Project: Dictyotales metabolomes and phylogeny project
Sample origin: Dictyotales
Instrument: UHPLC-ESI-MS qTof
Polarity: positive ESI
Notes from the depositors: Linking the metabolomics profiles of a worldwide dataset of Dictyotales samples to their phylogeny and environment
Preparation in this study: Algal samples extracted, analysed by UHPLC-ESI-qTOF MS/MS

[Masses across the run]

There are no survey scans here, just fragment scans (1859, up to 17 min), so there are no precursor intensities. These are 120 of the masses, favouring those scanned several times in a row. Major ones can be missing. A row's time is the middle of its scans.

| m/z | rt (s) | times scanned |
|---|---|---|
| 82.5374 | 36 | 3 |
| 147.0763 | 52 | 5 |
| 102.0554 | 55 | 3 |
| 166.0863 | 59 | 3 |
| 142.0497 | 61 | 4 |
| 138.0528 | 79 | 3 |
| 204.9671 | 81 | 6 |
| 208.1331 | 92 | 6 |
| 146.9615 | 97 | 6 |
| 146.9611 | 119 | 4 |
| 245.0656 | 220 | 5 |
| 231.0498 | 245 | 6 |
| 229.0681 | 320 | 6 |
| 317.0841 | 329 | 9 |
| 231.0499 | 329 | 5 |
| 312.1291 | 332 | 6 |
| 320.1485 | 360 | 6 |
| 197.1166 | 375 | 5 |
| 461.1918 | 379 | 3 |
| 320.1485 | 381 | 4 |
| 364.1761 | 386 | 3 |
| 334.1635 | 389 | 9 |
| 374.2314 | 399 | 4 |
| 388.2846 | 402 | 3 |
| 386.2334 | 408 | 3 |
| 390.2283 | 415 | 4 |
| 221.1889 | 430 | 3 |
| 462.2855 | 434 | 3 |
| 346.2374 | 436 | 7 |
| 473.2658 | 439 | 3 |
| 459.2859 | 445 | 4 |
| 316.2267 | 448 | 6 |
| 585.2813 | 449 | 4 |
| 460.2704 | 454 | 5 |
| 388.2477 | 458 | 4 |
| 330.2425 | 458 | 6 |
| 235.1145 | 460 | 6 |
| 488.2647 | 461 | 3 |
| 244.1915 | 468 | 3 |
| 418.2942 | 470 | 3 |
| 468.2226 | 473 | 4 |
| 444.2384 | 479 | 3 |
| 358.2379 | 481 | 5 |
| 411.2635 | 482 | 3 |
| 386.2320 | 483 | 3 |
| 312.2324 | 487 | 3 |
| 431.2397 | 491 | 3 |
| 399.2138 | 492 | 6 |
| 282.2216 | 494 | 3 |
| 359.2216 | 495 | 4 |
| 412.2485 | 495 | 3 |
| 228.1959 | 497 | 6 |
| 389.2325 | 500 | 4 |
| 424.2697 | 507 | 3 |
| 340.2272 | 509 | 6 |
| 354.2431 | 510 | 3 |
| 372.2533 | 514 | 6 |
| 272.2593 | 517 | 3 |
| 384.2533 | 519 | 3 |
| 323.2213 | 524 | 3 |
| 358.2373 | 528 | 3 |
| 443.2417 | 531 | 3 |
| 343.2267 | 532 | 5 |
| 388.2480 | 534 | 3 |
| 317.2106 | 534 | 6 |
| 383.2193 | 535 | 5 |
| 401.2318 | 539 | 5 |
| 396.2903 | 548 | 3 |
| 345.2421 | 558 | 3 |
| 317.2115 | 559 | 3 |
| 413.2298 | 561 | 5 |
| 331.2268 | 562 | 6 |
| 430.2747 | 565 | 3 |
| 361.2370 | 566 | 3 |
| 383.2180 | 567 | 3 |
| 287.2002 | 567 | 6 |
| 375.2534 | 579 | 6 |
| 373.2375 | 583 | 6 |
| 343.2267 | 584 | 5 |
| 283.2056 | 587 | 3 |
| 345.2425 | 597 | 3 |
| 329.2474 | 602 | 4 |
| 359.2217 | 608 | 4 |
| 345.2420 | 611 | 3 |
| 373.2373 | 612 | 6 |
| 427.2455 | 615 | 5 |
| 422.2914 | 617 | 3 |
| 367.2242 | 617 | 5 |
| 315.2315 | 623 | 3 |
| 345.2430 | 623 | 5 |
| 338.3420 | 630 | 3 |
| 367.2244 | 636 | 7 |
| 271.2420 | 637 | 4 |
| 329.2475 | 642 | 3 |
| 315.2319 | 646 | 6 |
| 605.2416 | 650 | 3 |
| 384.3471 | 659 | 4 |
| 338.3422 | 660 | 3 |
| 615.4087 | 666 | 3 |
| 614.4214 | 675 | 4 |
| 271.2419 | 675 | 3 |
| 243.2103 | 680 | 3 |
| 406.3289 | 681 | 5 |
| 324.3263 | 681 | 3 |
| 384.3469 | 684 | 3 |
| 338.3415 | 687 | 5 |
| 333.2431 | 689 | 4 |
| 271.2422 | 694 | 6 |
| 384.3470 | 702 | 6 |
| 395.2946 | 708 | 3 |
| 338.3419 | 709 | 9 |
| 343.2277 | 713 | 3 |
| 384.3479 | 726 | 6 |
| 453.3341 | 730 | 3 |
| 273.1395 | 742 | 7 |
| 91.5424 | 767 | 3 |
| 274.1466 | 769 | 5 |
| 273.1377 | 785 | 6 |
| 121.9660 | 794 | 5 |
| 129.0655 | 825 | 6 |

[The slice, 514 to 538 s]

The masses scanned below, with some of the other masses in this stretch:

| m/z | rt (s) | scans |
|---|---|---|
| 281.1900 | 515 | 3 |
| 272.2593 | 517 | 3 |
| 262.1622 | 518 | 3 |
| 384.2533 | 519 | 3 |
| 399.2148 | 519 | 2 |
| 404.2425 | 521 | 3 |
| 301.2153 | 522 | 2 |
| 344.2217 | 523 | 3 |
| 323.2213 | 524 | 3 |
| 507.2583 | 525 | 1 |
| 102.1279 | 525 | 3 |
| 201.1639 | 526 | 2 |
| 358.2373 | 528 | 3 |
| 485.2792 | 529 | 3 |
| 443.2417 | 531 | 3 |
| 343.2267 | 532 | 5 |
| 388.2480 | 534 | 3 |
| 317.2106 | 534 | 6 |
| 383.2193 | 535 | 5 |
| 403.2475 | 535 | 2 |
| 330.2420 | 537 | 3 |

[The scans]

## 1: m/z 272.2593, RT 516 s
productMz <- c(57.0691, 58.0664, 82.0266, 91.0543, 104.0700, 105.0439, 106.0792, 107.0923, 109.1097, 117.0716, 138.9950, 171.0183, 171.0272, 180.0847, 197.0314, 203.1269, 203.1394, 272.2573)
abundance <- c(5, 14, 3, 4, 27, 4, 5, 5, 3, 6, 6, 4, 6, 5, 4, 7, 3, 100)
The ion is C16H34NO2+. A better scan would help confirm this.

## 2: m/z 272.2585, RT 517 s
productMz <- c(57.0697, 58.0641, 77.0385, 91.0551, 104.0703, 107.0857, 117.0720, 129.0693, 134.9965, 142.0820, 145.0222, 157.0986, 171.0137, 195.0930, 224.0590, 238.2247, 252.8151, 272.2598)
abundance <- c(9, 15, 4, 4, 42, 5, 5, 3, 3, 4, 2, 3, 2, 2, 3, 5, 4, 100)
The ion is C16H34NO2+.
Fragment ions: 57.0697 C4H9+ | 77.0385 C6H5+ | 91.0551 C7H7+ | 104.0703 C4H10NO2+ | 107.0857 C8H11+ | 272.2598 precursor
Ranked candidates: 2-(Dodecyldimethylammonio)acetate, CCCCCCCCCCCC[N+](C)(C)CC(=O)[O-] as [M+H]+ (23%) | dodecyl 2-(dimethylamino)acetate, CCCCCCCCCCCCOC(=O)CN(C)C as [M+H]+ (6%) | Dodecyl methacrylate, C=C(C)C(=O)OCCCCCCCCCCCC as [M+NH4]+ (4%) | other (67%)

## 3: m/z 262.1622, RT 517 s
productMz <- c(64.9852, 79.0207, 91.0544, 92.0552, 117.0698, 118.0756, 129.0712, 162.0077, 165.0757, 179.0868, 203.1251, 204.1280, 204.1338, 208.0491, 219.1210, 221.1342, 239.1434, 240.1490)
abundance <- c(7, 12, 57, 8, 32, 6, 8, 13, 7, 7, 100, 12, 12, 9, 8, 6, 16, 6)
Fragments with one fitting formula: 117.0698 C9H9+, 91.0544 C7H7+. Commonly read as 91.0544 (benzyl or tropylium), though other structures fit.

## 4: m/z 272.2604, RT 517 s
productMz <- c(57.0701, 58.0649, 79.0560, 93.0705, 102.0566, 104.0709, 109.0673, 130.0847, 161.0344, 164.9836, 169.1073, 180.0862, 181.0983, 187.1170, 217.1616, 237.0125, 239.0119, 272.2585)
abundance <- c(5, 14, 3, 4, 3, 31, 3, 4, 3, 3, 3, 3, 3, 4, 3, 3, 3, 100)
Fragments with one fitting formula: 104.0709 C4H10NO2+, 58.0649 C3H8N+, 57.0701 C4H9+.

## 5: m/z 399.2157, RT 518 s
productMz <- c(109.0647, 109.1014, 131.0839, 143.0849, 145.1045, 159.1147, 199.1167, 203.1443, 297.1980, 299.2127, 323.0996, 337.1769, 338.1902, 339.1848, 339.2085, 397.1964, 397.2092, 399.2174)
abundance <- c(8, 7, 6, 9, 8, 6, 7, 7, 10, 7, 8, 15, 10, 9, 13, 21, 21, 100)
Fragments with one fitting formula: 143.0849 C11H11+, 109.1014 C8H13+.

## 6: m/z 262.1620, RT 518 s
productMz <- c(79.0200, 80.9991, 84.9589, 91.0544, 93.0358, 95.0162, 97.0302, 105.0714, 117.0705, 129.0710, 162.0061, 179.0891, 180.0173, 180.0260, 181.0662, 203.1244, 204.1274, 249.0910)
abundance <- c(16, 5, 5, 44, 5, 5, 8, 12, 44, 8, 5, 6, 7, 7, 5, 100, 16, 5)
Fragments with one fitting formula: 117.0705 C9H9+, 91.0544 C7H7+. Commonly read as 91.0544 (benzyl or tropylium), though other structures fit.

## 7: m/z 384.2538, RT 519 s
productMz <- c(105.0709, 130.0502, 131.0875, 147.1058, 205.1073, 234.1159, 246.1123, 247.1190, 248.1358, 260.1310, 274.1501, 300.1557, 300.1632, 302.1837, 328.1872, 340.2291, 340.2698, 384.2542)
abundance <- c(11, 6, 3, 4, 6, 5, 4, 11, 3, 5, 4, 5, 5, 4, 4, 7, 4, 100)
Ion formula probably C24H34NO3+. A better scan would help confirm this.

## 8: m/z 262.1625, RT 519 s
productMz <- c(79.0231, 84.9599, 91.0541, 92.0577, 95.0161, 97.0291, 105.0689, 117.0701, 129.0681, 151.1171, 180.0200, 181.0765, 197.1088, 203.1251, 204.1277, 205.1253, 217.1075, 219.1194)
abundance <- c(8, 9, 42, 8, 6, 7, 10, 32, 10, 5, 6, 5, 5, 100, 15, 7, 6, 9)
Fragments with one fitting formula: 117.0701 C9H9+, 91.0541 C7H7+. Commonly read as 91.0541 (benzyl or tropylium), though other structures fit.

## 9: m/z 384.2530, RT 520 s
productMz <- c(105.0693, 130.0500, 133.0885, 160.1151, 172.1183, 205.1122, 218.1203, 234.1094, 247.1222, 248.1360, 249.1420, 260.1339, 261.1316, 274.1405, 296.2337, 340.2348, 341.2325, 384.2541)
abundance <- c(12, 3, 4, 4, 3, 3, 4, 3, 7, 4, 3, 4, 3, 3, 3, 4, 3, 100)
Ion formula probably C24H34NO3+.

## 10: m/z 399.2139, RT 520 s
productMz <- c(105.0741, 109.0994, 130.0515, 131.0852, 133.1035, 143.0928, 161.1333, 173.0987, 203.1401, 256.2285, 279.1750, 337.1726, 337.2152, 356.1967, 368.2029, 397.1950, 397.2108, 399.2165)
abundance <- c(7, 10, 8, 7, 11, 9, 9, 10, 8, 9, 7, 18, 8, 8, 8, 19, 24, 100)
Ion formula probably C22H32NaO5+.

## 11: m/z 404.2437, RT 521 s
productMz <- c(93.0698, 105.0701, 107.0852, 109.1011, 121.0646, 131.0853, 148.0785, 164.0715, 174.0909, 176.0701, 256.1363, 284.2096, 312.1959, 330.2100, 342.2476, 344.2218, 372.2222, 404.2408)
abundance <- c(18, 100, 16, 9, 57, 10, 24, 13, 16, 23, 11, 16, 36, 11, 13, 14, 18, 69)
Ion formula probably C23H34NO5+.
Fragment ions: 93.0698 C7H9+ | 105.0701 C8H9+ | 107.0852 C8H11+ | 109.1011 C8H13+ | 121.0646 C8H9O+ | 131.0853 C10H11+ | 164.0715 C9H10NO2+ | 174.0909 C11H12NO+ | 176.0701 C10H10NO2+ | 312.1959 C20H26NO2+ (loss of C3H8O3) | 344.2218 C21H30NO3+ (loss of C2H4O2)

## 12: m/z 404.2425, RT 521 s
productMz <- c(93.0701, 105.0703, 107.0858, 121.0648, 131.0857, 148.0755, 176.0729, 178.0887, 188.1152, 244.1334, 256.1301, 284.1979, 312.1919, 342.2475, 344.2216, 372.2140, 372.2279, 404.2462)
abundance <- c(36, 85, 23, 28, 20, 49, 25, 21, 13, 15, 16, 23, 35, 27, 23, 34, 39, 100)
Losses from the precursor: C2H4O2 to 344.2216. Fragments with one fitting formula: 131.0857 C10H11+, 107.0858 C8H11+, 105.0703 C8H9+, 93.0701 C7H9+.

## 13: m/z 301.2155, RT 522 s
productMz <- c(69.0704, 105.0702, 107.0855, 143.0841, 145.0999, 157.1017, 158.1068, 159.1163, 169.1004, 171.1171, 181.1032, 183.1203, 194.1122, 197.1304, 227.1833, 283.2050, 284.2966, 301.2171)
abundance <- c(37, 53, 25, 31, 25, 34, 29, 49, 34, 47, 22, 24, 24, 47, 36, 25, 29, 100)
The ion is C20H29O2+.

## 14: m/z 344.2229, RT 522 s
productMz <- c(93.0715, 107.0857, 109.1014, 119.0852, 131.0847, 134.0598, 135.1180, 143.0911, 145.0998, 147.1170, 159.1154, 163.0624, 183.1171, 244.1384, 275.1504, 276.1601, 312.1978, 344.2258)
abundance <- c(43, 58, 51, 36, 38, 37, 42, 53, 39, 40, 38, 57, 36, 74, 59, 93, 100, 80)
Ion formula probably C21H30NO3+. A better scan would help confirm this.

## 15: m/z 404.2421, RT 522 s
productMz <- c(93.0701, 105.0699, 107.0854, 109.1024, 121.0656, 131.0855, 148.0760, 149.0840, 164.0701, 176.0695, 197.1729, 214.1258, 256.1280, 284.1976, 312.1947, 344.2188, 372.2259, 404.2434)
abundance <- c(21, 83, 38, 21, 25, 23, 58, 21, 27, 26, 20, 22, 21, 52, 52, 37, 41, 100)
The ion is C23H34NO5+.
Fragment ions: 93.0701 C7H9+ | 105.0699 C8H9+ | 107.0854 C8H11+ | 121.0656 C8H9O+ | 131.0855 C10H11+ | 148.0760 C9H10NO+ | 149.0840 C9H11NO+• | 164.0701 C9H10NO2+ | 176.0695 C10H10NO2+ | 312.1947 C20H26NO2+ (loss of C3H8O3) | 404.2434 precursor
Ranked candidates for C23H33NO5 [M+H]+: CC(=O)OC1CCC2(C)C(=CC(=NO)C3C2CCC2(C)C(OC(C)=O)CCC32)C1 (29%) | CC(=O)OC1C=C2C(=NO)CC3C(CCC4(C)C(OC(C)=O)CCC34)C2(C)CC1 (6%) | CC(=O)OC1CCC2(C)C(=CC(=O)NC3C2CCC2(C)C3CCC23OCCO3)C1 (4%) | other (61%)

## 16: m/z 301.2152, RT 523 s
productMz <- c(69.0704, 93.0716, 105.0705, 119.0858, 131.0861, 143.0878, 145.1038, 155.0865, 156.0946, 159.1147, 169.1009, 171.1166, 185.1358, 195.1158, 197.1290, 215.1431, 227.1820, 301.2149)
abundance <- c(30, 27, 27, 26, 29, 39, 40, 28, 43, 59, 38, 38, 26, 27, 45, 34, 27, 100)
The ion is C20H29O2+.

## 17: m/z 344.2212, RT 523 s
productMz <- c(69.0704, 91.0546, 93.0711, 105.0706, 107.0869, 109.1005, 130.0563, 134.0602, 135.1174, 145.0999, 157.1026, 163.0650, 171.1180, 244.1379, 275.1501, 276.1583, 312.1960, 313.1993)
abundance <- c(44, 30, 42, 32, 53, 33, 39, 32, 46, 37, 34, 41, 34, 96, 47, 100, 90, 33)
Ion formula probably C21H30NO3+.

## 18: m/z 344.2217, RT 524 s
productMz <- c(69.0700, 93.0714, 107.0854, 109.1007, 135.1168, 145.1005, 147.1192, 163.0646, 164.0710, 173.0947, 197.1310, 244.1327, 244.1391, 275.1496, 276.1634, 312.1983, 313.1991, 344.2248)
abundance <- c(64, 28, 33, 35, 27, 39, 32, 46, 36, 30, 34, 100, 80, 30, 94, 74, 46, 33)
Ion formula probably C21H30NO3+.

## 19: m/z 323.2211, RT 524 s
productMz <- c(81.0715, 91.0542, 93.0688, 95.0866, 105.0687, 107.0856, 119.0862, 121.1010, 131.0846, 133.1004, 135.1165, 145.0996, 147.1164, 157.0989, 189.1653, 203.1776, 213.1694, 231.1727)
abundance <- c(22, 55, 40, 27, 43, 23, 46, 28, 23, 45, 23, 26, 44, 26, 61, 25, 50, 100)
The ion is C19H31O4+. A better scan would help confirm this.

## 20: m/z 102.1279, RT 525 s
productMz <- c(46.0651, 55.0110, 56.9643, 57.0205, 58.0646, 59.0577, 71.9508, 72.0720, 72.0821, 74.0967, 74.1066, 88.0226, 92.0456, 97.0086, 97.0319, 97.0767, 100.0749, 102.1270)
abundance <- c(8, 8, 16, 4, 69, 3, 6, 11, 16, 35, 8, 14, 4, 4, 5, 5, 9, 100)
Likely formula C6H15N ([M+H]+, ion C6H16N+). A better scan would help confirm this.
Fragment ions: 46.0651 C2H8N+ (loss of C4H8) | 58.0646 C3H8N+ (loss of C3H8) | 74.0967 C4H12N+ (loss of C2H4) | 102.1270 precursor
Ranked candidates for C6H15N [M+H]+: Triethylamine, CCN(CC)CC (46%) | other (54%)

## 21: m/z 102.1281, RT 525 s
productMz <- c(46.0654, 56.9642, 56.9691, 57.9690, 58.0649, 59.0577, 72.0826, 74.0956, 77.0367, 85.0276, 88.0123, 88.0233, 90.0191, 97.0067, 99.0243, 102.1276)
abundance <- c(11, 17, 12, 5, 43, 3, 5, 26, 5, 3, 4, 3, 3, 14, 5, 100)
Likely formula C6H15N ([M+H]+, ion C6H16N+).
Fragment ions: 46.0654 C2H8N+ (loss of C4H8) | 58.0649 C3H8N+ (loss of C3H8) | 74.0956 C4H12N+ (loss of C2H4) | 102.1276 precursor
Ranked candidates for C6H15N [M+H]+: Triethylamine, CCN(CC)CC (51%) | other (49%)

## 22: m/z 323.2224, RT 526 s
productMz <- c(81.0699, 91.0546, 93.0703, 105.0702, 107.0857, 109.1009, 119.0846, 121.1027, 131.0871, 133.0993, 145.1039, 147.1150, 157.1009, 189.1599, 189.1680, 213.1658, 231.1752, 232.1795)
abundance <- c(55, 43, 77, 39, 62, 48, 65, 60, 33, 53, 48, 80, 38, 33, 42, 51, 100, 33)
Ion formula probably C19H31O4+. A better scan would help confirm this.

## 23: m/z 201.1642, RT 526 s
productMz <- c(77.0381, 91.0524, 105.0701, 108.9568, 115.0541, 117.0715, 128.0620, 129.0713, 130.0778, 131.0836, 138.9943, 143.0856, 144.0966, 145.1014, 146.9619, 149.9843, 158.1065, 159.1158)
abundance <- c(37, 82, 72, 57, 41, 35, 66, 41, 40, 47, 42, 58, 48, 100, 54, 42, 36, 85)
Ion formula probably C15H21+. Much of the strong signal is not assigned to this ion.

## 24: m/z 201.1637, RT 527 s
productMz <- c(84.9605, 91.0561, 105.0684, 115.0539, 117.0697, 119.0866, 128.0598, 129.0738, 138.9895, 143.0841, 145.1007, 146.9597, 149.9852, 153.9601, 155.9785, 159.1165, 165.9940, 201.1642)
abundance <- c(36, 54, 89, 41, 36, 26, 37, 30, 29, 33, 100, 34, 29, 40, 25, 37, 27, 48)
Losses from the precursor: C3H6 to 159.1165, C4H8 to 145.1007. Fragments with one fitting formula: 159.1165 C12H15+, 145.1007 C11H13+, 117.0697 C9H9+, 115.0539 C9H7+.

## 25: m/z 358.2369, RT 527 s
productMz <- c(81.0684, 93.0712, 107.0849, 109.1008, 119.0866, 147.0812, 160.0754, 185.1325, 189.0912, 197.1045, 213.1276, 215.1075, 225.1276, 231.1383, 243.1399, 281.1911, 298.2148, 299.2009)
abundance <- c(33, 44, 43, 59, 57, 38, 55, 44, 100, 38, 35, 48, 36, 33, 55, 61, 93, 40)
The ion is C22H32NO3+.
Fragment ions: 107.0849 C8H11+ | 109.1008 C8H13+ | 147.0812 C10H11O+ | 160.0754 C10H10NO+ | 185.1325 C14H17+ | 189.0912 C12H13O2+ | 197.1045 C10H15NO3+• | 213.1276 C15H17O+ | 215.1075 C14H15O2+ | 225.1276 C16H17O+ | 231.1383 C15H19O2+ | 281.1911 C20H25O+ (loss of C2H7NO2) | 298.2148 C20H28NO+ (loss of C2H4O2) | 299.2009 C20H27O2+ (loss of C2H5NO)

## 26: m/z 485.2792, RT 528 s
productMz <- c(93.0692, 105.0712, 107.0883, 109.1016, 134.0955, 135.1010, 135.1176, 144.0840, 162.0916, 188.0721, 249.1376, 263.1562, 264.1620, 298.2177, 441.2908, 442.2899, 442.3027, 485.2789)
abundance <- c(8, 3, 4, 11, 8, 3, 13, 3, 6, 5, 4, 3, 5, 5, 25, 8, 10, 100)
Losses from the precursor: CO2 to 441.2908. Fragments with one fitting formula: 135.1176 C10H15+, 134.0955 C9H12N+, 109.1016 C8H13+, 93.0692 C7H9+.

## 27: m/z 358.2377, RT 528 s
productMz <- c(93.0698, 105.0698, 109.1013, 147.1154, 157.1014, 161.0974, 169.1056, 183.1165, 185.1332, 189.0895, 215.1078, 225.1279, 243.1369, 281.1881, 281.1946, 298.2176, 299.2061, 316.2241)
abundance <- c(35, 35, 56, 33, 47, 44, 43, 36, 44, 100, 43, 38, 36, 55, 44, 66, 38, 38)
Ion formula probably C22H32NO3+. A better scan would help confirm this.

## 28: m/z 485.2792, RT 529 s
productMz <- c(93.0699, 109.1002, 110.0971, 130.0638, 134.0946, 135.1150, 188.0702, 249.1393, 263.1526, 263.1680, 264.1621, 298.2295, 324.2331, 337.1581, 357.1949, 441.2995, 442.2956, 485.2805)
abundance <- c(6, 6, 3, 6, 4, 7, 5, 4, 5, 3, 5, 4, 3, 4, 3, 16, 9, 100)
Fragments with one fitting formula: 110.0971 C7H12N+, 93.0699 C7H9+.

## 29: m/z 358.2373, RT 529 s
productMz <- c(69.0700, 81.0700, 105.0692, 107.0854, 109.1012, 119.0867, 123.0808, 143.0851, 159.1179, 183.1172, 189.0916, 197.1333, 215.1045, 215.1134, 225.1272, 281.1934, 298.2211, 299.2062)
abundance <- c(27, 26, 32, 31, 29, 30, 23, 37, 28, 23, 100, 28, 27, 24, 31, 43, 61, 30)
Ion formula probably C22H32NO3+. A better scan would help confirm this.
Fragment ions: 69.0700 C5H9+ | 81.0700 C6H9+ | 105.0692 C8H9+ | 107.0854 C8H11+ | 109.1012 C8H13+ | 123.0808 C8H11O+ | 143.0851 C11H11+ | 183.1172 C14H15+ | 189.0916 C12H13O2+ | 197.1333 C15H17+ | 225.1272 C16H17O+

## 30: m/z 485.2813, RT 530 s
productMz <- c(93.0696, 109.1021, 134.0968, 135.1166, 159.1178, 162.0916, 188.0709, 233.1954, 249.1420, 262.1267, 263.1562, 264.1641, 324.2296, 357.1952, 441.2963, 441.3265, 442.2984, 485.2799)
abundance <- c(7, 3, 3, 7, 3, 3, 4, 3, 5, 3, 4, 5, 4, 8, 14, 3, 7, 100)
Fragments with one fitting formula: 135.1166 C10H15+, 134.0968 C9H12N+, 93.0696 C7H9+.

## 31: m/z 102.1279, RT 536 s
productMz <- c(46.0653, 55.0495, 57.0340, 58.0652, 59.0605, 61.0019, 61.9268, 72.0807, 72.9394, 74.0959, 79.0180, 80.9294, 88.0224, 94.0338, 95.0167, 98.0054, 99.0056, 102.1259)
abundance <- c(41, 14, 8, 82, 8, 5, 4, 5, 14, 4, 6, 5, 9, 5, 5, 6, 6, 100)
Tentative formulas, best first: C6H16N+ 0.23. Losses from the precursor: C4H8 to 46.0653. Fragments with one fitting formula: 74.0959 C4H12N+, 72.0807 C4H10N+, 58.0652 C3H8N+, 46.0653 C2H8N+.

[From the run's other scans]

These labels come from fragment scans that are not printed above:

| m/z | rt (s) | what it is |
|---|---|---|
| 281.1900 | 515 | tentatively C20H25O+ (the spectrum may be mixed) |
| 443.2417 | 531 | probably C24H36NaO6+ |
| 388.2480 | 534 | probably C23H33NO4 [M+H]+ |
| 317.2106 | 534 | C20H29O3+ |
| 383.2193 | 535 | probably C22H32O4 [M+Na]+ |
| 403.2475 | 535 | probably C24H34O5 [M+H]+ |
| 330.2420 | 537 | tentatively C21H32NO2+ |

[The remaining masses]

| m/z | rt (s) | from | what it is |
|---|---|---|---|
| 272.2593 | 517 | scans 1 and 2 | probably C16H34NO2+ |
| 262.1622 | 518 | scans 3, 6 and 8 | unassigned |
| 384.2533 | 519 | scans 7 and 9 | tentatively C24H34NO3+ |
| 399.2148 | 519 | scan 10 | tentatively C22H32NaO5+ |
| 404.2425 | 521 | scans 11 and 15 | tentatively C23H34NO5+ |
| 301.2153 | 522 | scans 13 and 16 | probably C20H29O2+ |
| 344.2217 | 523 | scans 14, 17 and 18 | tentatively C21H30NO3+ |
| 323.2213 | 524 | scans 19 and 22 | probably C19H31O4+ |
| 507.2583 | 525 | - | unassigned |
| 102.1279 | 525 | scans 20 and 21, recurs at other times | probably C6H15N [M+H]+ (perhaps background, or a peak's tail) |
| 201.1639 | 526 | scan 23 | tentatively C15H21+ (the spectrum may be mixed) |
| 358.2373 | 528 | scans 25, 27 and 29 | C22H32NO3+ |
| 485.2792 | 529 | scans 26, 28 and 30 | unassigned |
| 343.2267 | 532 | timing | probably [M+H-H2O]+ of the molecule that gives 383.2193 (C22H32O4) |

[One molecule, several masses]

- At 535 s, 2 masses probably come from one molecule, C22H32O4: 383.2193 [M+Na]+ and 343.2267 [M+H-H2O]+.